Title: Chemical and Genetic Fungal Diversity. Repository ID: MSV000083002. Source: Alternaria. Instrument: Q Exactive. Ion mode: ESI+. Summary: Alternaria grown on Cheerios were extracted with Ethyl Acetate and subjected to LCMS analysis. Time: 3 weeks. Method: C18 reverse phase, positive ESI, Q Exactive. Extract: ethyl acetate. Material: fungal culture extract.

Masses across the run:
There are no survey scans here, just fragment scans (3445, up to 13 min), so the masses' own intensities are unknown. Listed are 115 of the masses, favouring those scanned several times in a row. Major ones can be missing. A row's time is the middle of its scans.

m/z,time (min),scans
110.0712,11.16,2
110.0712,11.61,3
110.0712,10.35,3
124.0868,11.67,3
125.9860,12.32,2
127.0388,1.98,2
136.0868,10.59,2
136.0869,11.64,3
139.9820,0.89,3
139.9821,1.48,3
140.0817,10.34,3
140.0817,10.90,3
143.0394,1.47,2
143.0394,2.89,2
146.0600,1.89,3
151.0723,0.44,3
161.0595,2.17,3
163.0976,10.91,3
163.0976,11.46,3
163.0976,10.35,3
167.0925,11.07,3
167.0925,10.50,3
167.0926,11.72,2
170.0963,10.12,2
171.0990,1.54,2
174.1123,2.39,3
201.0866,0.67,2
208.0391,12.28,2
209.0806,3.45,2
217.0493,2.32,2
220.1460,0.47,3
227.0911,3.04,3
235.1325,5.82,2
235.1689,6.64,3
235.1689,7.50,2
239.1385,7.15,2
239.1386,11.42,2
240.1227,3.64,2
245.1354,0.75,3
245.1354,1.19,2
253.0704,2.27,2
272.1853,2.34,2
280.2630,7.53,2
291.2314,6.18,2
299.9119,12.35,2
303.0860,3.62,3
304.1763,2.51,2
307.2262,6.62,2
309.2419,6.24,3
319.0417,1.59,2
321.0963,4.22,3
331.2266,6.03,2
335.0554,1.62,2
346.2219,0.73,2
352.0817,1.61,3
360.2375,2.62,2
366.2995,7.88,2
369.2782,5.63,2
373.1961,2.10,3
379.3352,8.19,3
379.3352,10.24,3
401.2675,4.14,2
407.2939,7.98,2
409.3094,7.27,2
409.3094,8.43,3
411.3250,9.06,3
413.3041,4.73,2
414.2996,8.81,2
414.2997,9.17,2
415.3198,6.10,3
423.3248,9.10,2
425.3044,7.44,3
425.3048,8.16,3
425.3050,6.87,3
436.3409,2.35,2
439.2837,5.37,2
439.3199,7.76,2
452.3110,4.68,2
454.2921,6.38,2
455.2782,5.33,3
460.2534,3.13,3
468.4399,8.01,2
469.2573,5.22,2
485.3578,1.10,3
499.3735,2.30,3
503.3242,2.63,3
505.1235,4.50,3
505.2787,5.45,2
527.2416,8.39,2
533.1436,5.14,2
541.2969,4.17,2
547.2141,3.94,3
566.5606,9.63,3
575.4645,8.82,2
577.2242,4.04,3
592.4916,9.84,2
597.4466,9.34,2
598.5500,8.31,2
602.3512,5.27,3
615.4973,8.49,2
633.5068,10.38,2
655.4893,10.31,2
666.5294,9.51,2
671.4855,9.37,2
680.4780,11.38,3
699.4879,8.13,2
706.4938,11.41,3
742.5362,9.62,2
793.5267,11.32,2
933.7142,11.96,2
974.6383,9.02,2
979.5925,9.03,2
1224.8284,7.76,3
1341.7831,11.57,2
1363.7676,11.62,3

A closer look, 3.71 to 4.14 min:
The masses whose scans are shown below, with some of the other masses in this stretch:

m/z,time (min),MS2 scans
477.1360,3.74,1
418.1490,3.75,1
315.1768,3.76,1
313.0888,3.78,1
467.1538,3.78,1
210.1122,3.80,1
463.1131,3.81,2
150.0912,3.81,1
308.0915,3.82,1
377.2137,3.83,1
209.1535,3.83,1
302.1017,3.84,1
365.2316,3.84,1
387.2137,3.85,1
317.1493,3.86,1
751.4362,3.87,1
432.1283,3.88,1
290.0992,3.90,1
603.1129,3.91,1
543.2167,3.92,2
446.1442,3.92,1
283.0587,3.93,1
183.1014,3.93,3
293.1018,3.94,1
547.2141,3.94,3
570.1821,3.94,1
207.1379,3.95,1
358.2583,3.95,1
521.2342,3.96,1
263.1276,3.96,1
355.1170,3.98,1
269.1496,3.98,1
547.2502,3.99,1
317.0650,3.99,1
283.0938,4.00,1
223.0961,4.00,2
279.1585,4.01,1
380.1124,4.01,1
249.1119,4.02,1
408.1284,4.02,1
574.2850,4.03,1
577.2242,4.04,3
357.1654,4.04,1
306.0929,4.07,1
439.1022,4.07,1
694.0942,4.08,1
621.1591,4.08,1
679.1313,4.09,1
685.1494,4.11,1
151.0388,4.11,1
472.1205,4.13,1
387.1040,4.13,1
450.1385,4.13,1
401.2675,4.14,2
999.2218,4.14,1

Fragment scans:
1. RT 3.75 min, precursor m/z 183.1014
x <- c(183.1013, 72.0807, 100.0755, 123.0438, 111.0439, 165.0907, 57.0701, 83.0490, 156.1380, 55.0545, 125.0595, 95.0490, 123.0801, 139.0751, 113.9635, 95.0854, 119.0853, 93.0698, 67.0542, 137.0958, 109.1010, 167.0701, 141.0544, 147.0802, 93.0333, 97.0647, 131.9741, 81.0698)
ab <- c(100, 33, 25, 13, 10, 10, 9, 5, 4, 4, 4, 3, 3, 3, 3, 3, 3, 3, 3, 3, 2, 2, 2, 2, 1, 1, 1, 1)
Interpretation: The ion is C10H15O3+.

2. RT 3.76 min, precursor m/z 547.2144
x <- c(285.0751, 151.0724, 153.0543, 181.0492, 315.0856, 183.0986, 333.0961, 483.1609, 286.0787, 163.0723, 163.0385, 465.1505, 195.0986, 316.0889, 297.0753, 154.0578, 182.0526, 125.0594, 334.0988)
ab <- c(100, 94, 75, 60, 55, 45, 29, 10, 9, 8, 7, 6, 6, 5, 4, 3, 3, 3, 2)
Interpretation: Tentative composition C26H36NaO11+. Another ion of the same compound would help confirm this.
Peak formulas, by exact mass:
333.0961: C17H17O7+
315.0856: C17H15O6+
297.0753: C17H13O5+
285.0751: C16H13O5+
195.0986: C9H16NaO3+
183.0986: C8H16NaO3+
181.0492: C9H9O4+
163.0723: C8H12NaO2+
163.0385: C9H7O3+
153.0543: C8H9O3+
151.0724: C7H12NaO2+

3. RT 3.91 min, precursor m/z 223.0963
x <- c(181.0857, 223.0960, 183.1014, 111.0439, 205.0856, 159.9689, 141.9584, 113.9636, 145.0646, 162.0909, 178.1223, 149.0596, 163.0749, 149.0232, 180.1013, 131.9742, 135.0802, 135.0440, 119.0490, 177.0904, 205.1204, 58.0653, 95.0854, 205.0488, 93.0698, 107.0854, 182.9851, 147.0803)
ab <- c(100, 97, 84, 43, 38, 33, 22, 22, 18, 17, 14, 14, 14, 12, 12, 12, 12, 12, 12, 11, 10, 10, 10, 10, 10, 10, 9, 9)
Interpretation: C12H15O4+; most likely C12H14O4 as [M+H]+. No structure assigned.
Peak formulas, by exact mass:
223.0960: C12H15O4+ (precursor)
205.0856: C12H13O3+ (H2O lost)
181.0857: C10H13O3+ (C2H2O lost)
177.0904: C11H13O2+ (CH2O2 lost)
163.0749: C10H11O2+ (C2H4O2 lost)
149.0596: C9H9O2+ (C3H6O2 lost)
149.0232: C8H5O3+ (C4H10O lost)
147.0803: C10H11O+ (C2H4O3 lost)
145.0646: C10H9O+ (C2H6O3 lost)
135.0802: C9H11O+ (C3H4O3 lost)
135.0440: C8H7O2+ (C4H8O2 lost)
119.0490: C8H7O+ (C4H8O3 lost)
111.0439: C6H7O2+ (C6H8O2 lost)
107.0854: C8H11+ (C4H4O4 lost)
95.0854: C7H11+ (C5H4O4 lost)
93.0698: C7H9+ (C5H6O4 lost)

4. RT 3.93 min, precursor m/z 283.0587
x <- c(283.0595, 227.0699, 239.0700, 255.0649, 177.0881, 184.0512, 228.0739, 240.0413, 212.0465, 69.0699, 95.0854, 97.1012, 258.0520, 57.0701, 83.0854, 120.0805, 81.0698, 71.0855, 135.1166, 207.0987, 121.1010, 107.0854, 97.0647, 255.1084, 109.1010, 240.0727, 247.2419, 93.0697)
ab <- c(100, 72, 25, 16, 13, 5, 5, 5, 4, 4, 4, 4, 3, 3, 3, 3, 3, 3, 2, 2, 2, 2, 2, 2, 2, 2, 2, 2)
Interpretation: Ranked ion formulas (unconfirmed): C8H15N2O7S+ 0.50; C16H11O5+ 0.16. If C8H15N2O7S+: assigned product ions: 255.0649 C7H15N2O6S+, 239.0700 C7H15N2O5S+, 227.0699 C6H15N2O5S+, 120.0805 C8H10N+, 97.1012 C7H13+, 95.0854 C7H11+, 83.0854 C6H11+, 69.0699 C5H9+, 57.0701 C4H9+. Losses from the precursor: CO to 255.0649, CO2 to 239.0700.

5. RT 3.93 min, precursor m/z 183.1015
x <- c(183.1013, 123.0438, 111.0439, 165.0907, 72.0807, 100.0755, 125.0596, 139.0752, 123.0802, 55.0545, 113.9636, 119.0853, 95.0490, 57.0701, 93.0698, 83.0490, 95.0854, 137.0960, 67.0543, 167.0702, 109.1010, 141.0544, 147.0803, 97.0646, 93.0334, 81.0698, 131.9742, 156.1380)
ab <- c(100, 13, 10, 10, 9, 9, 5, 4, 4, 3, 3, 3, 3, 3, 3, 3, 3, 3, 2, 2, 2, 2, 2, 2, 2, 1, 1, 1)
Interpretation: The ion is C10H15O3+.
Peak formulas, by exact mass:
183.1013: C10H15O3+ (precursor)
167.0702: C9H11O3+ (CH4 lost)
165.0907: C10H13O2+ (H2O lost)
147.0803: C10H11O+ (2 H2O lost)
141.0544: C7H9O3+ (C3H6 lost)
139.0752: C8H11O2+ (C2H4O lost)
137.0960: C9H13O+ (CH2O2 lost)
125.0596: C7H9O2+ (C3H6O lost)
123.0802: C8H11O+ (C2H4O2 lost)
123.0438: C7H7O2+ (C3H8O lost)
119.0853: C9H11+ (CH2O2 + H2O lost)
111.0439: C6H7O2+ (C4H8O lost)
109.1010: C8H13+ (C2H2O3 lost)
97.0646: C6H9O+ (C4H6O2 lost)
95.0854: C7H11+ (C3H4O3 lost)
95.0490: C6H7O+ (C4H8O2 lost)
93.0698: C7H9+ (C3H6O3 lost)
93.0334: C6H5O+ (C4H10O2 lost)
83.0490: C5H7O+ (C5H8O2 lost)
81.0698: C6H9+ (C4H6O3 lost)
67.0543: C5H7+ (C5H8O3 lost)
57.0701: C4H9+ (C6H6O3 lost)
55.0545: C4H7+ (C6H8O3 lost)

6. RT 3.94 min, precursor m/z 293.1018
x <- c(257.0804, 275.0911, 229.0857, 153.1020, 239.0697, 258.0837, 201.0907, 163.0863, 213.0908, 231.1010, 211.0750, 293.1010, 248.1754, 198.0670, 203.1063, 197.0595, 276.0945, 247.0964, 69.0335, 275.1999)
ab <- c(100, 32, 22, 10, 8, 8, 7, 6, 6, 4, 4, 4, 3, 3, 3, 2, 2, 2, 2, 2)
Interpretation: Putatively Altenuene (C15H16O6, [M+H]+): COc1cc(O)c2c(c1)C1=CC(O)C(O)CC1(C)OC2=O.
Peak formulas, by exact mass:
293.1010: C15H17O6+ (precursor)
275.0911: C15H15O5+ (H2O lost)
257.0804: C15H13O4+ (2 H2O lost)
239.0697: C15H11O3+ (3 H2O lost)
231.1010: C14H15O3+ (CH2O3 lost)
229.0857: C14H13O3+ (CH2O2 + H2O lost)
213.0908: C14H13O2+ (CH4O4 lost)
211.0750: C14H11O2+
203.1063: C13H15O2+ (C2H2O4 lost)
201.0907: C13H13O2+ (C2H4O4 lost)
197.0595: C13H9O2+
69.0335: C4H5O+

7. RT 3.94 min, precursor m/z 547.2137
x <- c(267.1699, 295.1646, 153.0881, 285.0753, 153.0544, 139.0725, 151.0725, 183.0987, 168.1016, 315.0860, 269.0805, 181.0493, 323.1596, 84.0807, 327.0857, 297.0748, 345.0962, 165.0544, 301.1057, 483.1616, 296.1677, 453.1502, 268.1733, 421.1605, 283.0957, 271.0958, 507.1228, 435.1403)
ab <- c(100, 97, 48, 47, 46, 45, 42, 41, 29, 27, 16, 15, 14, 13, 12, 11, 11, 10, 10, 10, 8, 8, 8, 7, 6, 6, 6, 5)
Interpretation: By mass alone: 153.0544 C8H9O3+, 84.0807 C5H10N+.

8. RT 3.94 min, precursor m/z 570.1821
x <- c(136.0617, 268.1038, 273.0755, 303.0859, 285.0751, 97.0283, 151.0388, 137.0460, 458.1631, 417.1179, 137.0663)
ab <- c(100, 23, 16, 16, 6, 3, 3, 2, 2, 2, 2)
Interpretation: Ranked ion formulas (unconfirmed): C26H28N5O10+ 0.35. By mass alone: 136.0617 C5H6N5+.

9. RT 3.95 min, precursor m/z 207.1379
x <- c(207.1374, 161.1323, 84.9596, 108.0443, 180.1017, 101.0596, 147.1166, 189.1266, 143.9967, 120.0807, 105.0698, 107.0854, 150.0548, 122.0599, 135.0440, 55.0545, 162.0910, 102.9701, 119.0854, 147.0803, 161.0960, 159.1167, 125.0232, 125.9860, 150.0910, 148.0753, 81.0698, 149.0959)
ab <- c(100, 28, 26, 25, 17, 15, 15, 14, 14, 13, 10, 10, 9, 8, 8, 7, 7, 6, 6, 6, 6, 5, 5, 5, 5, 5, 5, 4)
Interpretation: Losses from the precursor: H2O to 189.1266, CH2O2 to 161.1323, C2H6O to 161.0960, C2H4O2 to 147.1166. By mass alone: 161.1323 C12H17+, 159.1167 C12H15+, 150.0910 C9H12NO+, 149.0959 C10H13O+, 147.1166 C11H15+, 119.0854 C9H11+, 107.0854 C8H11+, 105.0698 C8H9+, 101.0596 C5H9O2+, 81.0698 C6H9+, 55.0545 C4H7+.

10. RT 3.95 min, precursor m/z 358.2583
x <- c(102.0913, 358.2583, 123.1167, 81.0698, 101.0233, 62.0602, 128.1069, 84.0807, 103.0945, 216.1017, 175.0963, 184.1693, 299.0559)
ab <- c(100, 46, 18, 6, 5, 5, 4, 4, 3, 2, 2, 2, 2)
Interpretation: Tentative composition C19H36NO5+.
Peak formulas, by exact mass:
358.2583: C19H36NO5+ (precursor)
128.1069: C7H14NO+
123.1167: C9H15+
102.0913: C5H12NO+
101.0233: C4H5O3+
81.0698: C6H9+
62.0602: C2H8NO+
Chance of each structure for C19H35NO5 [M+H]+:
CCCCOC(=O)CCC(=O)OC1CC(C)(C)N(CCO)C(C)(C)C1 (in silico): 12%
not listed: 88%

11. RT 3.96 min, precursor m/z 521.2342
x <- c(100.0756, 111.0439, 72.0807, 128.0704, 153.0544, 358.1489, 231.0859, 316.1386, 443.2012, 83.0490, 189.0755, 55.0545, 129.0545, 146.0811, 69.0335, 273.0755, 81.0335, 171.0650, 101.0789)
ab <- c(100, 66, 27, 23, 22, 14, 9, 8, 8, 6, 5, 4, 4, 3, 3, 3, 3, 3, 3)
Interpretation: C22H37N2O12+; most likely C22H36N2O12 as [M+H]+. No structure assigned. Class: Carboxylic acids and derivatives.
Peak formulas, by exact mass:
443.2012: C20H31N2O9+ (C2H6O3 lost)
358.1489: C16H24NO8+ (C6H13NO4 lost)
316.1386: C14H22NO7+
231.0859: C10H15O6+
189.0755: C8H13O5+
153.0544: C8H9O3+
128.0704: C6H10NO2+
111.0439: C6H7O2+
100.0756: C5H10NO+
83.0490: C5H7O+
72.0807: C4H10N+
55.0545: C4H7+

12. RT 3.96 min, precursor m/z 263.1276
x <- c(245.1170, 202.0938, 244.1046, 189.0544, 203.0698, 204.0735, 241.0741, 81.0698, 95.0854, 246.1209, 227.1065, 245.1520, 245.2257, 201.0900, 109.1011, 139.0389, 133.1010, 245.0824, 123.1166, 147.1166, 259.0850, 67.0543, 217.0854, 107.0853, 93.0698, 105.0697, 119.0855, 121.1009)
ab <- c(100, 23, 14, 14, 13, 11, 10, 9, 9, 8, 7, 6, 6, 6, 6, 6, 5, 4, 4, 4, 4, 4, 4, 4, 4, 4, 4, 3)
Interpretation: The ion is C15H19O4+.
Peak formulas, by exact mass:
245.1170: C15H17O3+ (H2O lost)
227.1065: C15H15O2+ (2 H2O lost)
203.0698: C12H11O3+ (C3H8O lost)
201.0900: C13H13O2+ (C2H6O2 lost)
189.0544: C11H9O3+ (C4H10O lost)
147.1166: C11H15+ (C4H4O4 lost)
139.0389: C7H7O3+ (C8H12O lost)
133.1010: C10H13+ (C5H6O4 lost)
123.1166: C9H15+ (C6H4O4 lost)
109.1011: C8H13+ (C7H6O4 lost)
95.0854: C7H11+ (C8H8O4 lost)
81.0698: C6H9+ (C9H10O4 lost)

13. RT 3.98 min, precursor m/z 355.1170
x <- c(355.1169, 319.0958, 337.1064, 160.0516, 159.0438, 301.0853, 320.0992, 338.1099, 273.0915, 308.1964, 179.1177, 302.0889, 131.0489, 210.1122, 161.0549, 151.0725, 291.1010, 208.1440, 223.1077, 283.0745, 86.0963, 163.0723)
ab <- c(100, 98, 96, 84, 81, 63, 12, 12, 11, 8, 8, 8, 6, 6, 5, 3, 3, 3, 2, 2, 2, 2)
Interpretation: The ion is C20H19O6+.
Peak formulas, by exact mass:
355.1169: C20H19O6+ (precursor)
337.1064: C20H17O5+ (H2O lost)
319.0958: C20H15O4+ (2 H2O lost)
301.0853: C20H13O3+ (3 H2O lost)
273.0915: C19H13O2+
160.0516: C10H8O2+•
159.0438: C10H7O2+ (C10H12O4 lost)
131.0489: C9H7O+

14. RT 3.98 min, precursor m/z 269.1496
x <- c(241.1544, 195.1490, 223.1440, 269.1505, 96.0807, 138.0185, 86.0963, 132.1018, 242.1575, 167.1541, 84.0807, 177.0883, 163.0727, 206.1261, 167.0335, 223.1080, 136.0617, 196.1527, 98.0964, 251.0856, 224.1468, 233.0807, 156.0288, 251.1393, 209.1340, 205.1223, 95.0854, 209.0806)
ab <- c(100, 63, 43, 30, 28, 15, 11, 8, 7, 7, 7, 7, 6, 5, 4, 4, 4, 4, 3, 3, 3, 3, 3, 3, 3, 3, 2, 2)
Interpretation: C13H21N2O4+; most likely C13H20N2O4 as [M+H]+. No structure assigned.
Peak formulas, by exact mass:
269.1505: C13H21N2O4+ (precursor)
241.1544: C12H21N2O3+ (CO lost)
223.1440: C12H19N2O2+ (CH2O2 lost)
223.1080: C11H15N2O3+ (C2H6O lost)
195.1490: C11H19N2O+ (C2H2O3 lost)
167.1541: C10H19N2+ (C3H2O4 lost)
167.0335: C8H7O4+ (C5H14N2 lost)
138.0185: C6H4NO3+ (C7H17NO lost)
132.1018: C6H14NO2+ (C7H7NO2 lost)
96.0807: C6H10N+ (C7H11NO4 lost)
86.0963: C5H12N+ (C8H9NO4 lost)
84.0807: C5H10N+ (C8H11NO4 lost)
Chance of each structure for C13H20N2O4 [M+H]+:
Gramipiperazine B, CCC(C)C1NC(=O)C2CCCC(C(=O)O)N2C1=O: 25%
CC(C)CC1NC(=O)C2CCCC(C(=O)O)N2C1=O (in silico): 3%
not listed: 72%

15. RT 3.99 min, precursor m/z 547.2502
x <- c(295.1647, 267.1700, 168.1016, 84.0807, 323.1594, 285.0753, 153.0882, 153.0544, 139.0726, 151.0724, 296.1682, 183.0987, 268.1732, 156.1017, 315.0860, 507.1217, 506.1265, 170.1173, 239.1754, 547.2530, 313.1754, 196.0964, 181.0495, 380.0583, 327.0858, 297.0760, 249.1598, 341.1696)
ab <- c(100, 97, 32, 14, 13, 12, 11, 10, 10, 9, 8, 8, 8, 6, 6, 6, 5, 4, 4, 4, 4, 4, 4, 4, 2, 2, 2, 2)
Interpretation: By mass alone: 156.1017 C8H14NO2+, 153.0544 C8H9O3+, 84.0807 C5H10N+.

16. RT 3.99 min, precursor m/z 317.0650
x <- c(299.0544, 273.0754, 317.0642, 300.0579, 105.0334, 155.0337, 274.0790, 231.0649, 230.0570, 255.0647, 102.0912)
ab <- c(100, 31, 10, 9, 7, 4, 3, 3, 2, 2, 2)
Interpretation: The ion is C16H13O7+.
Peak formulas, by exact mass:
317.0642: C16H13O7+ (precursor)
299.0544: C16H11O6+ (H2O lost)
273.0754: C15H13O5+ (CO2 lost)
105.0334: C7H5O+

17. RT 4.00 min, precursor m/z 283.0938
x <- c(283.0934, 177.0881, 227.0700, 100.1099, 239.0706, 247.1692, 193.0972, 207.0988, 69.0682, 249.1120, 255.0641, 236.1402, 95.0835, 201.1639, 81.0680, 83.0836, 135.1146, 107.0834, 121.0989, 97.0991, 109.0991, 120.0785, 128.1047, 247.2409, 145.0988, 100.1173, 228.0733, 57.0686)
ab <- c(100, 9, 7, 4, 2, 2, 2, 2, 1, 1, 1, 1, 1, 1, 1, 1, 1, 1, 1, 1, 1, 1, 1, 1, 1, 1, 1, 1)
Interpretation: C15H16NaO4+; most likely C15H16O4 as [M+Na]+. No structure assigned.

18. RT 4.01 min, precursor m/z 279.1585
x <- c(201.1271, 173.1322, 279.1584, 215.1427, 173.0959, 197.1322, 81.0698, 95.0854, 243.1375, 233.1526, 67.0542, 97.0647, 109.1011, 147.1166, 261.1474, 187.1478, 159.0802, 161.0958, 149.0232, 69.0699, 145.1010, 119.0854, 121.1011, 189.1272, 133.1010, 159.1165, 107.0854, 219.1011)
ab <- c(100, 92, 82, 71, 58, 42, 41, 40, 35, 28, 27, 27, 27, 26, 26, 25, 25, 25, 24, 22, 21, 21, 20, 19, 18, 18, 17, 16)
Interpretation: C16H23O4+; most likely C16H22O4 as [M+H]+. No structure assigned.
Peak formulas, by exact mass:
279.1584: C16H23O4+ (precursor)
261.1474: C16H21O3+ (H2O lost)
243.1375: C16H19O2+ (2 H2O lost)
233.1526: C15H21O2+ (CH2O2 lost)
219.1011: C13H15O3+ (C3H8O lost)
215.1427: C15H19O+ (CH2O2 + H2O lost)
201.1271: C14H17O+ (C2H6O3 lost)
197.1322: C15H17+
189.1272: C13H17O+ (C3H6O3 lost)
187.1478: C14H19+ (C2H4O4 lost)
173.1322: C13H17+ (C3H6O4 lost)
173.0959: C12H13O+ (C4H10O3 lost)
161.0958: C11H13O+ (C5H10O3 lost)
159.1165: C12H15+ (C4H8O4 lost)
159.0802: C11H11O+ (C5H12O3 lost)
149.0232: C8H5O3+ (C8H18O lost)
147.1166: C11H15+ (C5H8O4 lost)
145.1010: C11H13+ (C5H10O4 lost)
133.1010: C10H13+ (C6H10O4 lost)
119.0854: C9H11+ (C7H12O4 lost)
109.1011: C8H13+ (C8H10O4 lost)
107.0854: C8H11+ (C8H12O4 lost)
97.0647: C6H9O+ (C10H14O3 lost)
95.0854: C7H11+ (C9H12O4 lost)
81.0698: C6H9+ (C10H14O4 lost)
69.0699: C5H9+
67.0542: C5H7+

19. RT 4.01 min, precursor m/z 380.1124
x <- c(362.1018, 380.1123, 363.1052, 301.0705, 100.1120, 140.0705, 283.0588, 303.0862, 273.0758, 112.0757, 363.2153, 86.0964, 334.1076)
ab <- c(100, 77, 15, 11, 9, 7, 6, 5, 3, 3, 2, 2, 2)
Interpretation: Tentative composition C21H18NO6+.
Peak formulas, by exact mass:
380.1123: C21H18NO6+ (precursor)
362.1018: C21H16NO5+ (H2O lost)
303.0862: C16H15O6+ (C5H3N lost)
301.0705: C16H13O6+ (C5H5N lost)
283.0588: C16H11O5+ (C5H7NO lost)
140.0705: C7H10NO2+

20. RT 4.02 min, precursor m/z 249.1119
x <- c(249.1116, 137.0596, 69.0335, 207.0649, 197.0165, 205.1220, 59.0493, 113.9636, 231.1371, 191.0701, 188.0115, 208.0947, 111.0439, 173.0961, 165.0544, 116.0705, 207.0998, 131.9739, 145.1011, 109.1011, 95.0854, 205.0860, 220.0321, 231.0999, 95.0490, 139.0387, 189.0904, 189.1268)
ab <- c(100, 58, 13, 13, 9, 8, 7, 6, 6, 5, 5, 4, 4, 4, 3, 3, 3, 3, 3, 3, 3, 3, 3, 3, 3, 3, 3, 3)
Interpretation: The ion is C14H17O4+.
Peak formulas, by exact mass:
249.1116: C14H17O4+ (precursor)
207.0649: C11H11O4+ (C3H6 lost)
205.1220: C13H17O2+ (CO2 lost)
205.0860: C12H13O3+ (C2H4O lost)
191.0701: C11H11O3+ (C3H6O lost)
189.0904: C12H13O2+ (C2H4O2 lost)
173.0961: C12H13O+ (C2H4O3 lost)
165.0544: C9H9O3+ (C5H8O lost)
145.1011: C11H13+ (C3H4O4 lost)
139.0387: C7H7O3+ (C7H10O lost)
137.0596: C8H9O2+ (C6H8O2 lost)
111.0439: C6H7O2+ (C8H10O2 lost)
109.1011: C8H13+ (C6H4O4 lost)
95.0854: C7H11+ (C7H6O4 lost)
95.0490: C6H7O+ (C8H10O3 lost)
69.0335: C4H5O+ (C10H12O3 lost)
59.0493: C3H7O+ (C11H10O3 lost)
Chance of each structure for C14H16O4 [M+H]+:
Citreovirenone, COc1cc(O)cc(CC2=CC(=O)CC(C)O2)c1: 15%
Deacetylmycoepoxydiene, CC1C2C=CC=CC(O2)C1C1OC(=O)C=CC1O: 4%
[2-methoxy-4-(2-oxopropyl)phenyl] 2-methylprop-2-enoate, C=C(C)C(=O)Oc1ccc(CC(C)=O)cc1OC: 3%
not listed: 78%

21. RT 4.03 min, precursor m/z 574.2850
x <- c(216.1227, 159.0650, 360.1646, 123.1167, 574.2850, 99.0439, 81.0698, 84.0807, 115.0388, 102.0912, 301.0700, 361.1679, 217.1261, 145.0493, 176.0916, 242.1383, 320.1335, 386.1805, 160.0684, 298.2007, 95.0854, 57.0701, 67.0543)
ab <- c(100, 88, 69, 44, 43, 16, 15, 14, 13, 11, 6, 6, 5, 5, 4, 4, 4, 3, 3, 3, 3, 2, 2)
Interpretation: Tentative composition C27H44NO12+.
Peak formulas, by exact mass:
574.2850: C27H44NO12+ (precursor)
360.1646: C16H26NO8+
320.1335: C13H22NO8+
301.0700: C16H13O6+
242.1383: C12H20NO4+
216.1227: C10H18NO4+
176.0916: C7H14NO4+
159.0650: C7H11O4+
145.0493: C6H9O4+
123.1167: C9H15+
115.0388: C5H7O3+
102.0912: C5H12NO+
99.0439: C5H7O2+
84.0807: C5H10N+
81.0698: C6H9+

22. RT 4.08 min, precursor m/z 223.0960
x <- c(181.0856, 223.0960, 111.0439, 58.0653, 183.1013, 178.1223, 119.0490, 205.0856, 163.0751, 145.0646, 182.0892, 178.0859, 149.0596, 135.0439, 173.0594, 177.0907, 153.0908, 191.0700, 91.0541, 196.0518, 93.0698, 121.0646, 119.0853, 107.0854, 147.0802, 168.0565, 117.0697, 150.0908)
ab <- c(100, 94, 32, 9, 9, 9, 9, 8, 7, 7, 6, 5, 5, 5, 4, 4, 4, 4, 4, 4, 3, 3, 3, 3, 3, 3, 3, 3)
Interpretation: The ion is C12H15O4+.
Peak formulas, by exact mass:
223.0960: C12H15O4+ (precursor)
205.0856: C12H13O3+ (H2O lost)
191.0700: C11H11O3+ (CH4O lost)
181.0856: C10H13O3+ (C2H2O lost)
177.0907: C11H13O2+ (CH2O2 lost)
173.0594: C11H9O2+
163.0751: C10H11O2+ (C2H4O2 lost)
153.0908: C9H13O2+ (C3H2O2 lost)
149.0596: C9H9O2+ (C3H6O2 lost)
145.0646: C10H9O+ (C2H6O3 lost)
135.0439: C8H7O2+ (C4H8O2 lost)
119.0490: C8H7O+ (C4H8O3 lost)
111.0439: C6H7O2+ (C6H8O2 lost)
91.0541: C7H7+ (C5H8O4 lost)

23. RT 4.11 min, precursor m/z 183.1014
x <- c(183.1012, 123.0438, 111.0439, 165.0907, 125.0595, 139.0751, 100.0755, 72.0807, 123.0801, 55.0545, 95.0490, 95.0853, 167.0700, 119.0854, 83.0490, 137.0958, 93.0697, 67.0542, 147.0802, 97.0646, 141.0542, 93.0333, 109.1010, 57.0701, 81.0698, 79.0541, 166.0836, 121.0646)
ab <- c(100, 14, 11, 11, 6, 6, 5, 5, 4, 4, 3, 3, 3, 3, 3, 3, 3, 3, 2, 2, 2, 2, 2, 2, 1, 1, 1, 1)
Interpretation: C10H15O3+; most likely C10H14O3 as [M+H]+. No structure assigned.
Peak formulas, by exact mass:
183.1012: C10H15O3+ (precursor)
167.0700: C9H11O3+ (CH4 lost)
165.0907: C10H13O2+ (H2O lost)
147.0802: C10H11O+ (2 H2O lost)
141.0542: C7H9O3+ (C3H6 lost)
139.0751: C8H11O2+ (C2H4O lost)
137.0958: C9H13O+ (CH2O2 lost)
125.0595: C7H9O2+ (C3H6O lost)
123.0801: C8H11O+ (C2H4O2 lost)
123.0438: C7H7O2+ (C3H8O lost)
121.0646: C8H9O+ (C2H6O2 lost)
119.0854: C9H11+ (CH2O2 + H2O lost)
111.0439: C6H7O2+ (C4H8O lost)
109.1010: C8H13+ (C2H2O3 lost)
97.0646: C6H9O+ (C4H6O2 lost)
95.0853: C7H11+ (C3H4O3 lost)
95.0490: C6H7O+ (C4H8O2 lost)
93.0697: C7H9+ (C3H6O3 lost)
93.0333: C6H5O+ (C4H10O2 lost)
83.0490: C5H7O+ (C5H8O2 lost)
81.0698: C6H9+ (C4H6O3 lost)
79.0541: C6H7+ (C4H8O3 lost)
67.0542: C5H7+ (C5H8O3 lost)
57.0701: C4H9+ (C6H6O3 lost)
55.0545: C4H7+ (C6H8O3 lost)

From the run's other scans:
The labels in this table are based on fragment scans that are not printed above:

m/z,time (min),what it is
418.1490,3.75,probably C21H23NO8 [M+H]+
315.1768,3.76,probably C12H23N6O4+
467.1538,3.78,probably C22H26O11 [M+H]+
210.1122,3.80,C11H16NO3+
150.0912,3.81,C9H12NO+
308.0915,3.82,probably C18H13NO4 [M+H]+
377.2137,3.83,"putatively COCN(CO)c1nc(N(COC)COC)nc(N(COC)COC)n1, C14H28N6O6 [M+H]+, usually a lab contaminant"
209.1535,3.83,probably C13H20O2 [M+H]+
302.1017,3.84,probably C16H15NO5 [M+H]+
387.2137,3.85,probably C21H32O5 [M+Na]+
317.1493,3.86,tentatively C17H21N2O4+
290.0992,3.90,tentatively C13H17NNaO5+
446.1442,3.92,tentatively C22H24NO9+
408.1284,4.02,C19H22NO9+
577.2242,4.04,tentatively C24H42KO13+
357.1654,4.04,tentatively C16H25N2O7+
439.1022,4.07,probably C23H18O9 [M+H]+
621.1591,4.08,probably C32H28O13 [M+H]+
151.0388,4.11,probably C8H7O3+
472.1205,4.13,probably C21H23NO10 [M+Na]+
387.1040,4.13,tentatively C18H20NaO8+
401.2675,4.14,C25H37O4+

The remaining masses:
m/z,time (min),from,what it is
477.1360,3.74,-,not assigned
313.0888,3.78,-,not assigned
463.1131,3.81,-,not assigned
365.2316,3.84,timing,probably [M+H]+ of the molecule that gives 387.2137 (C21H32O5)
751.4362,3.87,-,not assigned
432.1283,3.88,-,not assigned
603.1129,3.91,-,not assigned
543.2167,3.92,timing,probably [M+Na]+ of the molecule that gives 521.2342 (C22H36N2O12)
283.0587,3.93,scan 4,not assigned
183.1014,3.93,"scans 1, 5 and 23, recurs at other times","probably C10H14O3 [M+H]+ (perhaps background, or a peak's tail)"
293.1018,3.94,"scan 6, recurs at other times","putatively Altenuene, C15H16O6 [M+H]+ (perhaps background, or a peak's tail)"
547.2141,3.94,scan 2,tentatively C26H36NaO11+
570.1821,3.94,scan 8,not assigned
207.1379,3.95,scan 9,not assigned
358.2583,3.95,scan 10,tentatively C19H36NO5+
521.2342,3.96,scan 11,probably C22H36N2O12 [M+H]+
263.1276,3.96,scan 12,C15H19O4+
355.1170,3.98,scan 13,C20H19O6+
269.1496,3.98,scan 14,probably C13H20N2O4 [M+H]+
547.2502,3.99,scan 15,not assigned
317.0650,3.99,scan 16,C16H13O7+
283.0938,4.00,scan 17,probably C15H16O4 [M+Na]+
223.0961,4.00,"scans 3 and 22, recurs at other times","probably C12H14O4 [M+H]+ (perhaps background, or a peak's tail)"
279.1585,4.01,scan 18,probably C16H22O4 [M+H]+
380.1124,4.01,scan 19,tentatively C21H18NO6+
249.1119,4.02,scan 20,C14H17O4+
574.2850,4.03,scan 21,tentatively C27H44NO12+
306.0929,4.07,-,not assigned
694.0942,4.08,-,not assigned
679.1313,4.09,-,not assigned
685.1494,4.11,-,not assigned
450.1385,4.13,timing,probably [M+H]+ of the molecule that gives 472.1205 (C21H23NO10)
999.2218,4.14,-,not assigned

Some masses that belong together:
- At 3.85 min, 2 masses probably come from one molecule, C21H32O5: 387.2137 [M+Na]+ and 365.2316 [M+H]+.
- At 3.96 min, 2 masses probably come from one molecule, C22H36N2O12: 521.2342 [M+H]+ and 543.2167 [M+Na]+.
- At 4.13 min, 2 masses probably come from one molecule, C21H23NO10: 472.1205 [M+Na]+ and 450.1385 [M+H]+.